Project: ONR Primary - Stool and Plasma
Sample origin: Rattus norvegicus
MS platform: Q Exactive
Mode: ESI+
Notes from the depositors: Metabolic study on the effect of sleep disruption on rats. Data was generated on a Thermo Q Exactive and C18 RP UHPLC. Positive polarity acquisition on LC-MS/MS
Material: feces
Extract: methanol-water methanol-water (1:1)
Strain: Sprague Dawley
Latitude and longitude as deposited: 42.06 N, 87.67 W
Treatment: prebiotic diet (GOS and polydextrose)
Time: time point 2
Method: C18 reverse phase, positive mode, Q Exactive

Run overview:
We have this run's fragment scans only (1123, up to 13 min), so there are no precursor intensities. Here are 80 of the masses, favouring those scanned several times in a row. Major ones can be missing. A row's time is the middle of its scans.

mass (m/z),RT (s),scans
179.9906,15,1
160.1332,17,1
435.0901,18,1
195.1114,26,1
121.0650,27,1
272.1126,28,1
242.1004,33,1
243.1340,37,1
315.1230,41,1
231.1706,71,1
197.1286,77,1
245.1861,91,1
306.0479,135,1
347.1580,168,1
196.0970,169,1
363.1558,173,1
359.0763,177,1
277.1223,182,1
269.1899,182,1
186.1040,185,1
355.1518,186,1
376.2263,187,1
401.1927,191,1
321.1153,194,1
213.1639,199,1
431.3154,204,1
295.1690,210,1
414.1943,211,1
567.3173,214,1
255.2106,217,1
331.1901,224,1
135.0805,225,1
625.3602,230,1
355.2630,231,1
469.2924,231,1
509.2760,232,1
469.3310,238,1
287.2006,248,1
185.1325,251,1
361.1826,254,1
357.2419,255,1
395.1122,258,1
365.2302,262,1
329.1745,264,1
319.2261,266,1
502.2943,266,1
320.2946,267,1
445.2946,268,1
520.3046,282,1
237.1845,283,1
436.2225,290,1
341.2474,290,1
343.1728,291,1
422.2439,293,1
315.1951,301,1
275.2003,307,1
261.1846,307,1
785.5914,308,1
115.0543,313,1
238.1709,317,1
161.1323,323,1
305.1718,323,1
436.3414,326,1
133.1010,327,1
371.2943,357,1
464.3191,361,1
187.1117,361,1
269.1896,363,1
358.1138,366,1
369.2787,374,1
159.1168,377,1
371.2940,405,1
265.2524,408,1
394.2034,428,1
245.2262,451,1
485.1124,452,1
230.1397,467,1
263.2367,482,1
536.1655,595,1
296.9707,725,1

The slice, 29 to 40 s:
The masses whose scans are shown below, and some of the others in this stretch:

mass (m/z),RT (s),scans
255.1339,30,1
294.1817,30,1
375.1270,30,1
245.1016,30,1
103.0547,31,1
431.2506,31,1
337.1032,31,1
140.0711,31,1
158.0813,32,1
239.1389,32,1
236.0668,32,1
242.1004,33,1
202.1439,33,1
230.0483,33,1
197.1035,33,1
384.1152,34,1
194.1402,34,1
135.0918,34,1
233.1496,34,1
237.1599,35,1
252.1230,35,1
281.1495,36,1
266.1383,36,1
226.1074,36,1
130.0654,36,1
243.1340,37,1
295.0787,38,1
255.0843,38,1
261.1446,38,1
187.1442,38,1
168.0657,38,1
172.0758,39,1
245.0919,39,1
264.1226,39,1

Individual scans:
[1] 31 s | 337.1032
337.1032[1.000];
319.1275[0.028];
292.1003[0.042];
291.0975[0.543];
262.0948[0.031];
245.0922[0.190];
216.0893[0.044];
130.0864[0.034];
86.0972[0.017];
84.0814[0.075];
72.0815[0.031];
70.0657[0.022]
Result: Ion formula probably C15H17N2O7+.
Peaks:
- 70.0657 = C4H8N+
- 72.0815 = C4H10N+
- 84.0814 = C5H10N+
- 130.0864 = C6H12NO2+
- 245.0922 = C13H13N2O3+ loss of C2H4O4
- 291.0975 = C14H15N2O5+ loss of CH2O2
- 337.1032 = C15H17N2O7+ (precursor)

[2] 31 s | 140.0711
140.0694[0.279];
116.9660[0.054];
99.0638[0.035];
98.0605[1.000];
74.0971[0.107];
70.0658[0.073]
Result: Composition C7H10NO2+; not identified further.
Candidates for C7H11NO3 [M+H-H2O]+, with the chance of each:
- 2-oxo-1-pyrrolidinepropionate, O=C(O)CCN1CCCC1=O: 44%
- other: 56%
Peaks:
- 70.0658 = C4H8N+ loss of C3H2O2
- 98.0605 = C5H8NO+ loss of C2H2O
- 140.0694 = C7H10NO2+ (precursor)

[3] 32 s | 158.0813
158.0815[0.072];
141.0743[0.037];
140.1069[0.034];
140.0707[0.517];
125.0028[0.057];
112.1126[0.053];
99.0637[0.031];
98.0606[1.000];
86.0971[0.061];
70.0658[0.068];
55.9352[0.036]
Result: C7H12NO3+; most likely C7H11NO3 as [M+H]+. No structure assigned.
Candidates for C7H11NO3 [M+H]+, with the chance of each:
- N-acetylproline, CC(=O)N1CCCC1C(=O)O: 7%
- 2-oxo-1-pyrrolidinepropionate, O=C(O)CCN1CCCC1=O: 5%
- other: 88%
Peaks:
- 70.0658 = C4H8N+ loss of C3H4O3
- 86.0971 = C5H12N+ loss of C2O3
- 98.0606 = C5H8NO+ loss of C2H4O2
- 140.0707 = C7H10NO2+ loss of H2O
- 158.0815 = C7H12NO3+ (precursor)

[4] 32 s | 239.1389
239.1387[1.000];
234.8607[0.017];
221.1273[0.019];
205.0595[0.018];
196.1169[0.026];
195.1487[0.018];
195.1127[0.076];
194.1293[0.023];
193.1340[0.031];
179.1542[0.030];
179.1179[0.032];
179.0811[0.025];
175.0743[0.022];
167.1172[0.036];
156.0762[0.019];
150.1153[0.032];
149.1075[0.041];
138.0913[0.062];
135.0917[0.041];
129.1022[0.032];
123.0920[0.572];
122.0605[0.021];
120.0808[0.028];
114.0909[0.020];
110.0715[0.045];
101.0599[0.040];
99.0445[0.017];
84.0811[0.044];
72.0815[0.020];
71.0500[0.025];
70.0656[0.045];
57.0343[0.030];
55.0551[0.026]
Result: Ion formula probably C12H19N2O3+.
Peaks:
- 55.0551 = C4H7+ loss of C8H12N2O3
- 57.0343 = C3H5O+ loss of C9H14N2O2
- 70.0656 = C4H8N+ loss of C8H11NO3
- 71.0500 = C4H7O+ loss of C8H12N2O2
- 84.0811 = C5H10N+ loss of C7H9NO3
- 101.0599 = C5H9O2+ loss of C7H10N2O
- 120.0808 = C8H10N+ loss of C4H9NO3
- 123.0920 = C7H11N2+ loss of C5H8O3
- 129.1022 = C6H13N2O+ loss of C6H6O2
- 135.0917 = C8H11N2+ loss of C4H8O3
- 138.0913 = C8H12NO+ loss of C4H7NO2
- 149.1075 = C9H13N2+ loss of C3H6O3
- 179.0811 = C9H11N2O2+ loss of C3H8O
- 179.1179 = C10H15N2O+ loss of C2H4O2
- 193.1340 = C11H17N2O+ loss of CH2O2
- 195.1127 = C10H15N2O2+ loss of C2H4O
- 239.1387 = C12H19N2O3+ (precursor)

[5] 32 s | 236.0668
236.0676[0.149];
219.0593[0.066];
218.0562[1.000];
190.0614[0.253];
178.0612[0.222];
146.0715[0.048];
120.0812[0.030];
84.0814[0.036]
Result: C10H10N3O4+; most likely C10H9N3O4 as [M+H]+. No structure assigned.
Peaks:
- 146.0715 = C8H8N3+ loss of C2H2O4
- 178.0612 = C8H8N3O2+ loss of C2H2O2
- 190.0614 = C9H8N3O2+ loss of CH2O2
- 218.0562 = C10H8N3O3+ loss of H2O
- 236.0676 = C10H10N3O4+ (precursor)

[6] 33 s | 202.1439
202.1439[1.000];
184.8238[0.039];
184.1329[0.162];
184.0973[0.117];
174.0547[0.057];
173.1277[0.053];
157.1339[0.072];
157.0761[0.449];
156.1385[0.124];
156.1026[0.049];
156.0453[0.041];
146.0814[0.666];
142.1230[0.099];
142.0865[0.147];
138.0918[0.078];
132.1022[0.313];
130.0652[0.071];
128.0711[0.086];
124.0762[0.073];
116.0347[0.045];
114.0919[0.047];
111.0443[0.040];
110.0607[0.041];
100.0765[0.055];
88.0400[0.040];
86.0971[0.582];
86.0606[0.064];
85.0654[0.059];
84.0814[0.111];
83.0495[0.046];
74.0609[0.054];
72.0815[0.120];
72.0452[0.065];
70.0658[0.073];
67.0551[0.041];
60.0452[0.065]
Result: C10H20NO3+; most likely C10H19NO3 as [M+H]+. No structure assigned.
Peaks:
- 60.0452 = C2H6NO+ loss of C8H14O2
- 67.0551 = C5H7+ loss of C5H13NO3
- 70.0658 = C4H8N+ loss of C6H12O3
- 72.0452 = C3H6NO+ loss of C7H14O2
- 72.0815 = C4H10N+ loss of C6H10O3
- 74.0609 = C3H8NO+ loss of C7H12O2
- 83.0495 = C5H7O+ loss of C5H13NO2
- 84.0814 = C5H10N+ loss of C5H10O3
- 85.0654 = C5H9O+ loss of C5H11NO2
- 86.0606 = C4H8NO+ loss of C6H12O2
- 86.0971 = C5H12N+ loss of C5H8O3
- 88.0400 = C3H6NO2+ loss of C7H14O
- 100.0765 = C5H10NO+ loss of C5H10O2
- 110.0607 = C6H8NO+
- 111.0443 = C6H7O2+
- 114.0919 = C6H12NO+ loss of C4H8O2
- 116.0347 = C4H6NO3+ loss of C6H14
- 124.0762 = C7H10NO+
- 128.0711 = C6H10NO2+ loss of C4H10O
- 132.1022 = C6H14NO2+ loss of C4H6O
- 138.0918 = C8H12NO+
- 142.0865 = C7H12NO2+ loss of C3H8O
- 142.1230 = C8H16NO+ loss of C2H4O2
- 146.0814 = C6H12NO3+ loss of C4H8
- 156.1026 = C8H14NO2+ loss of C2H6O
- 156.1385 = C9H18NO+ loss of CH2O2
- 184.1329 = C10H18NO2+ loss of H2O
- 202.1439 = C10H20NO3+ (precursor)

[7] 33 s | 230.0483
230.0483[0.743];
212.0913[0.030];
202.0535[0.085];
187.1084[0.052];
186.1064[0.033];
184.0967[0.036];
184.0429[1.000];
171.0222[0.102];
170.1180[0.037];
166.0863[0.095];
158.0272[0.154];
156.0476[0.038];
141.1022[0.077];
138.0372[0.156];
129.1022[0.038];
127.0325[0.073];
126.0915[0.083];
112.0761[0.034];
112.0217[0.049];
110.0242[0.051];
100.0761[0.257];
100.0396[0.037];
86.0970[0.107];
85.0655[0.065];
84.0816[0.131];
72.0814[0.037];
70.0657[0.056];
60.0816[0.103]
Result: Composition C9H12NO4S+; not identified further. Likely class: Carboxylic acids and derivatives. This scan alone may not settle the call.
Peaks:
- 70.0657 = C4H8N+ loss of C5H4O4S
- 84.0816 = C5H10N+ loss of C4H2O4S
- 85.0655 = C5H9O+ loss of C4H3NO3S
- 100.0761 = C5H10NO+ loss of C4H2O3S
- 110.0242 = C5H4NO2+ loss of C4H8O2S
- 112.0217 = C5H6NS+ loss of C4H6O4
- 126.0915 = C7H12NO+ loss of C2O3S
- 138.0372 = C7H8NS+ loss of C2H4O4
- 158.0272 = C6H8NO2S+ loss of C3H4O2
- 166.0863 = C9H12NO2+ loss of O2S
- 184.0429 = C8H10NO2S+ loss of CH2O2
- 202.0535 = C8H12NO3S+ loss of CO
- 230.0483 = C9H12NO4S+ (precursor)

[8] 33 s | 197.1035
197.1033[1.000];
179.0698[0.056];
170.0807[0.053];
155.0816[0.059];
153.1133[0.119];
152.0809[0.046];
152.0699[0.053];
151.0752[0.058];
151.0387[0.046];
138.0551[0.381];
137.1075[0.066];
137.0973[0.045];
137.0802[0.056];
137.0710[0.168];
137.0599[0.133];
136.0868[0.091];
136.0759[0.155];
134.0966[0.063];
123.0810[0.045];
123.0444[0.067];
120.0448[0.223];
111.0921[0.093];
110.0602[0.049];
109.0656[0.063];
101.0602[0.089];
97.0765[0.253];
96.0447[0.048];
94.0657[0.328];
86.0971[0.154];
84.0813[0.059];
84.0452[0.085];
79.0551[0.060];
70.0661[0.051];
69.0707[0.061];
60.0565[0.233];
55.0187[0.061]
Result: Ion formula probably C8H13N4O2+.
Peaks:
- 55.0187 = C3H3O+ loss of C5H10N4O
- 69.0707 = C5H9+ loss of C3H4N4O2
- 70.0661 = C4H8N+ loss of C4H5N3O2
- 79.0551 = C6H7+ loss of C2H6N4O2
- 84.0452 = C4H6NO+ loss of C4H7N3O
- 84.0813 = C5H10N+ loss of C3H3N3O2
- 86.0971 = C5H12N+ loss of C3HN3O2
- 94.0657 = C6H8N+ loss of C2H5N3O2
- 96.0447 = C5H6NO+ loss of C3H7N3O
- 97.0765 = C5H9N2+ loss of C3H4N2O2
- 101.0602 = C5H9O2+ loss of C3H4N4
- 110.0602 = C6H8NO+ loss of C2H5N3O
- 111.0921 = C6H11N2+ loss of C2H2N2O2
- 120.0448 = C7H6NO+ loss of CH7N3O
- 136.0868 = C7H10N3+ loss of CH3NO2
- 137.0710 = C7H9N2O+ loss of CH4N2O
- 138.0551 = C7H8NO2+ loss of CH5N3
- 151.0387 = C6H5N3O2+•
- 151.0752 = C7H9N3O+•
- 152.0699 = C6H8N4O+•
- 153.1133 = C7H13N4+ loss of CO2
- 155.0816 = C7H11N2O2+ loss of CH2N2
- 170.0807 = C6H10N4O2+•
- 179.0698 = C8H9N3O2+•
- 197.1033 = C8H13N4O2+ (precursor)

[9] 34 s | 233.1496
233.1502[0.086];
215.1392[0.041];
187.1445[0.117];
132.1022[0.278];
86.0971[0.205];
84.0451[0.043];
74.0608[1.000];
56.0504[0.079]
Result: C10H21N2O4+; most likely C10H20N2O4 as [M+H]+. No structure assigned. Likely class: Carboxylic acids and derivatives.
Peaks:
- 56.0504 = C3H6N+ loss of C7H15NO4
- 74.0608 = C3H8NO+ loss of C7H13NO3
- 84.0451 = C4H6NO+ loss of C6H15NO3
- 86.0971 = C5H12N+ loss of C5H9NO4
- 132.1022 = C6H14NO2+ loss of C4H7NO2
- 187.1445 = C9H19N2O2+ loss of CH2O2
- 215.1392 = C10H19N2O3+ loss of H2O
- 233.1502 = C10H21N2O4+ (precursor)

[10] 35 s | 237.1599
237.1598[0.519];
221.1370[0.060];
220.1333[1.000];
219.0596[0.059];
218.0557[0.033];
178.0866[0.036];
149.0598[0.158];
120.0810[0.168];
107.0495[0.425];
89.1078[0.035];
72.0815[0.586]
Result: [M+H]+ of C13H20N2O2; best candidate, uncertain: N-(4-aminobutyl)-3-(4-hydroxyphenyl)propanimidic acid, NCCCCNC(=O)CCc1ccc(O)cc1.
Candidates for C13H20N2O2 [M+H]+, with the chance of each:
- N-(4-aminobutyl)-3-(4-hydroxyphenyl)propanimidic acid, NCCCCNC(=O)CCc1ccc(O)cc1: 63%
- N-(4-aminobutyl)-3-(2-hydroxyphenyl)propanamide, NCCCCNC(=O)CCc1ccccc1O: 3%
- other: 34%
Peaks:
- 72.0815 = C4H10N+ loss of C9H11NO2
- 107.0495 = C7H7O+ loss of C6H14N2O
- 120.0810 = C8H10N+ loss of C5H11NO2
- 149.0598 = C9H9O2+ loss of C4H12N2
- 220.1333 = C13H18NO2+ loss of NH3
- 237.1598 = C13H21N2O2+ (precursor)

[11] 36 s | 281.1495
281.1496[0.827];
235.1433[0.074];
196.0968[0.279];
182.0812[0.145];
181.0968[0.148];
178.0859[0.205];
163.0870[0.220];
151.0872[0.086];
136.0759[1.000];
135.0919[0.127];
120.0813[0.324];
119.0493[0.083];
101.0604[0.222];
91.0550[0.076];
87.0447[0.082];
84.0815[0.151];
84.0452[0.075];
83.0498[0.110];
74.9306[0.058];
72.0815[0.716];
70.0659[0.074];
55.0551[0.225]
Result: [M+H]+ of C14H20N2O4; a weak lead is Val-Tyr, CC(C)C(N)C(=O)NC(Cc1ccc(O)cc1)C(=O)O or something close to it. Likely class: Carboxylic acids and derivatives.
Peaks:
- 55.0551 = C4H7+
- 70.0659 = C4H8N+
- 72.0815 = C4H10N+
- 83.0498 = C5H7O+ loss of C9H14N2O3
- 84.0452 = C4H6NO+ loss of C10H15NO3
- 84.0815 = C5H10N+ loss of C9H11NO4
- 87.0447 = C4H7O2+ loss of C10H14N2O2
- 91.0550 = C7H7+ loss of C7H14N2O4
- 101.0604 = C5H9O2+ loss of C9H12N2O2
- 119.0493 = C8H7O+ loss of C6H14N2O3
- 120.0813 = C8H10N+ loss of C6H11NO4
- 135.0919 = C8H11N2+ loss of C6H10O4
- 136.0759 = C8H10NO+ loss of C6H11NO3
- 151.0872 = C8H11N2O+ loss of C6H10O3
- 163.0870 = C9H11N2O+ loss of C5H10O3
- 178.0859 = C10H12NO2+ loss of C4H9NO2
- 181.0968 = C9H13N2O2+ loss of C5H8O2
- 182.0812 = C9H12NO3+ loss of C5H9NO
- 196.0968 = C10H14NO3+ loss of C4H7NO
- 281.1496 = C14H21N2O4+ (precursor)

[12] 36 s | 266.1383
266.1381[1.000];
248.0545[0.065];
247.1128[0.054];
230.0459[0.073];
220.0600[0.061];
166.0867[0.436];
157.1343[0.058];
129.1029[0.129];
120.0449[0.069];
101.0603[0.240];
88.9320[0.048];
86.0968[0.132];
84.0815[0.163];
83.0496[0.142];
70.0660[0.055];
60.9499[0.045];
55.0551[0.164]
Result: Ion formula probably C14H20NO4+.
Peaks:
- 55.0551 = C4H7+
- 70.0660 = C4H8N+ loss of C10H12O4
- 83.0496 = C5H7O+ loss of C9H13NO3
- 84.0815 = C5H10N+ loss of C9H10O4
- 86.0968 = C5H12N+ loss of C9H8O4
- 101.0603 = C5H9O2+ loss of C9H11NO2
- 120.0449 = C7H6NO+ loss of C7H14O3
- 166.0867 = C9H12NO2+ loss of C5H8O2
- 266.1381 = C14H20NO4+ (precursor)

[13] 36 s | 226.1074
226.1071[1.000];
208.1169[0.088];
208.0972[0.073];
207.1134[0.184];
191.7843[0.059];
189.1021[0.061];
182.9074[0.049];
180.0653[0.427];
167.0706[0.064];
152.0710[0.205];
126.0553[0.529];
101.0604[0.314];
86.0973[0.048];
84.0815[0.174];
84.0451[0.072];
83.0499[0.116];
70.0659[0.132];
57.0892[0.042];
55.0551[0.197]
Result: C11H16NO4+; most likely C11H15NO4 as [M+H]+. No structure assigned. This scan alone may not settle the call.
Peaks:
- 55.0551 = C4H7+ loss of C7H9NO4
- 70.0659 = C4H8N+ loss of C7H8O4
- 83.0499 = C5H7O+ loss of C6H9NO3
- 84.0451 = C4H6NO+ loss of C7H10O3
- 84.0815 = C5H10N+ loss of C6H6O4
- 86.0973 = C5H12N+ loss of C6H4O4
- 101.0604 = C5H9O2+ loss of C6H7NO2
- 126.0553 = C6H8NO2+ loss of C5H8O2
- 152.0710 = C8H10NO2+ loss of C3H6O2
- 167.0706 = C9H11O3+ loss of C2H5NO
- 180.0653 = C9H10NO3+ loss of C2H6O
- 208.0972 = C11H14NO3+ loss of H2O
- 226.1071 = C11H16NO4+ (precursor)

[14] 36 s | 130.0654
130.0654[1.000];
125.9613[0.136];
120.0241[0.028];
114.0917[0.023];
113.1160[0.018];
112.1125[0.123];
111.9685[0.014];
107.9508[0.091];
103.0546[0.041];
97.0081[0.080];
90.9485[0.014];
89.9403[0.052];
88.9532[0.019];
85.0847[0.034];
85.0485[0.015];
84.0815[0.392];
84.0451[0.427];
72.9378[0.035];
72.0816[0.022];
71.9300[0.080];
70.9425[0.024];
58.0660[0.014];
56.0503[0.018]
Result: Ion formula probably C9H8N+. Possibly formed in the source. Much of the strong signal is not assigned to this ion.

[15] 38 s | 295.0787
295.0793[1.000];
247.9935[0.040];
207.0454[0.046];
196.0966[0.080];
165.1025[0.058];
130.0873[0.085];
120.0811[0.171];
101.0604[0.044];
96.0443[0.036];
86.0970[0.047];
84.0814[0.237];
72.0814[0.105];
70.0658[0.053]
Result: By mass alone: 120.0811 C8H10N+, 101.0604 C5H9O2+, 96.0443 C5H6NO+, 86.0970 C5H12N+, 84.0814 C5H10N+, 72.0814 C4H10N+, 70.0658 C4H8N+. Commonly read as 120.0811 (phenylalanine immonium), 86.0970 (leucine or isoleucine immonium), 84.0814 (lysine or pipecolate immonium), though other structures fit.

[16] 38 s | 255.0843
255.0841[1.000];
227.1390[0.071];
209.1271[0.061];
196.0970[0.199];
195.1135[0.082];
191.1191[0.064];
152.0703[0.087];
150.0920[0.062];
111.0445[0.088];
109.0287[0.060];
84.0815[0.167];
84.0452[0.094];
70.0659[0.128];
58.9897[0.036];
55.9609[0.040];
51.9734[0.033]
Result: By mass alone: 150.0920 C9H12NO+, 111.0445 C6H7O2+, 84.0815 C5H10N+. Commonly read as 84.0815 (lysine or pipecolate immonium), though other structures fit.

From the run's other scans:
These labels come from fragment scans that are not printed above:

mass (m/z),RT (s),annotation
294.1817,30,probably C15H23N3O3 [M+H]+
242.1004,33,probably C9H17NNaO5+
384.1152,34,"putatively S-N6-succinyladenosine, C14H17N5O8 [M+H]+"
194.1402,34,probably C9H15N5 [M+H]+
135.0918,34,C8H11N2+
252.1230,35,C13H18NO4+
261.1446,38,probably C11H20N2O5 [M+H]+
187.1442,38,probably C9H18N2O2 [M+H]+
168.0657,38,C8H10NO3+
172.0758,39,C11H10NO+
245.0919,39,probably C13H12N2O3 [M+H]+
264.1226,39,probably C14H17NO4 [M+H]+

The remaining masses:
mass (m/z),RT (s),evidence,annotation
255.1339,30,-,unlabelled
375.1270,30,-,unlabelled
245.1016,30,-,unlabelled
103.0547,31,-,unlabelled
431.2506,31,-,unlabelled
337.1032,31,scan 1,tentatively C15H17N2O7+
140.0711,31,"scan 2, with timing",probably [M+H-H2O]+ of the molecule that gives 158.0813 (C7H11NO3)
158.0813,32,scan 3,probably C7H11NO3 [M+H]+
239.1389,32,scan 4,tentatively C12H19N2O3+
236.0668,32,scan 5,probably C10H9N3O4 [M+H]+
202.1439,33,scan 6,probably C10H19NO3 [M+H]+
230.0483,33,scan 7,probably C9H12NO4S+
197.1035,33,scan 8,tentatively C8H13N4O2+
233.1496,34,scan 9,probably C10H20N2O4 [M+H]+
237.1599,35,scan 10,"tentatively N-(4-aminobutyl)-3-(4-hydroxyphenyl)propanimidic acid, C13H20N2O2 [M+H]+"
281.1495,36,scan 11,"tentatively Val-Tyr or an isomer, C14H20N2O4 [M+H]+"
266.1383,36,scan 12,tentatively C14H20NO4+
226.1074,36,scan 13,probably C11H15NO4 [M+H]+
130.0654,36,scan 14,tentatively C9H8N+ (the spectrum may be mixed)
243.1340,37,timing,probably [M+H-H2O]+ of the molecule that gives 261.1446 (C11H20N2O5)
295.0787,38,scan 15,unlabelled
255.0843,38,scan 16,unlabelled

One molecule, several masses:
- At 32 s, 2 masses probably come from one molecule, C7H11NO3: 158.0813 [M+H]+ and 140.0711 [M+H-H2O]+.
- At 38 s, 2 masses probably come from one molecule, C11H20N2O5: 261.1446 [M+H]+ and 243.1340 [M+H-H2O]+.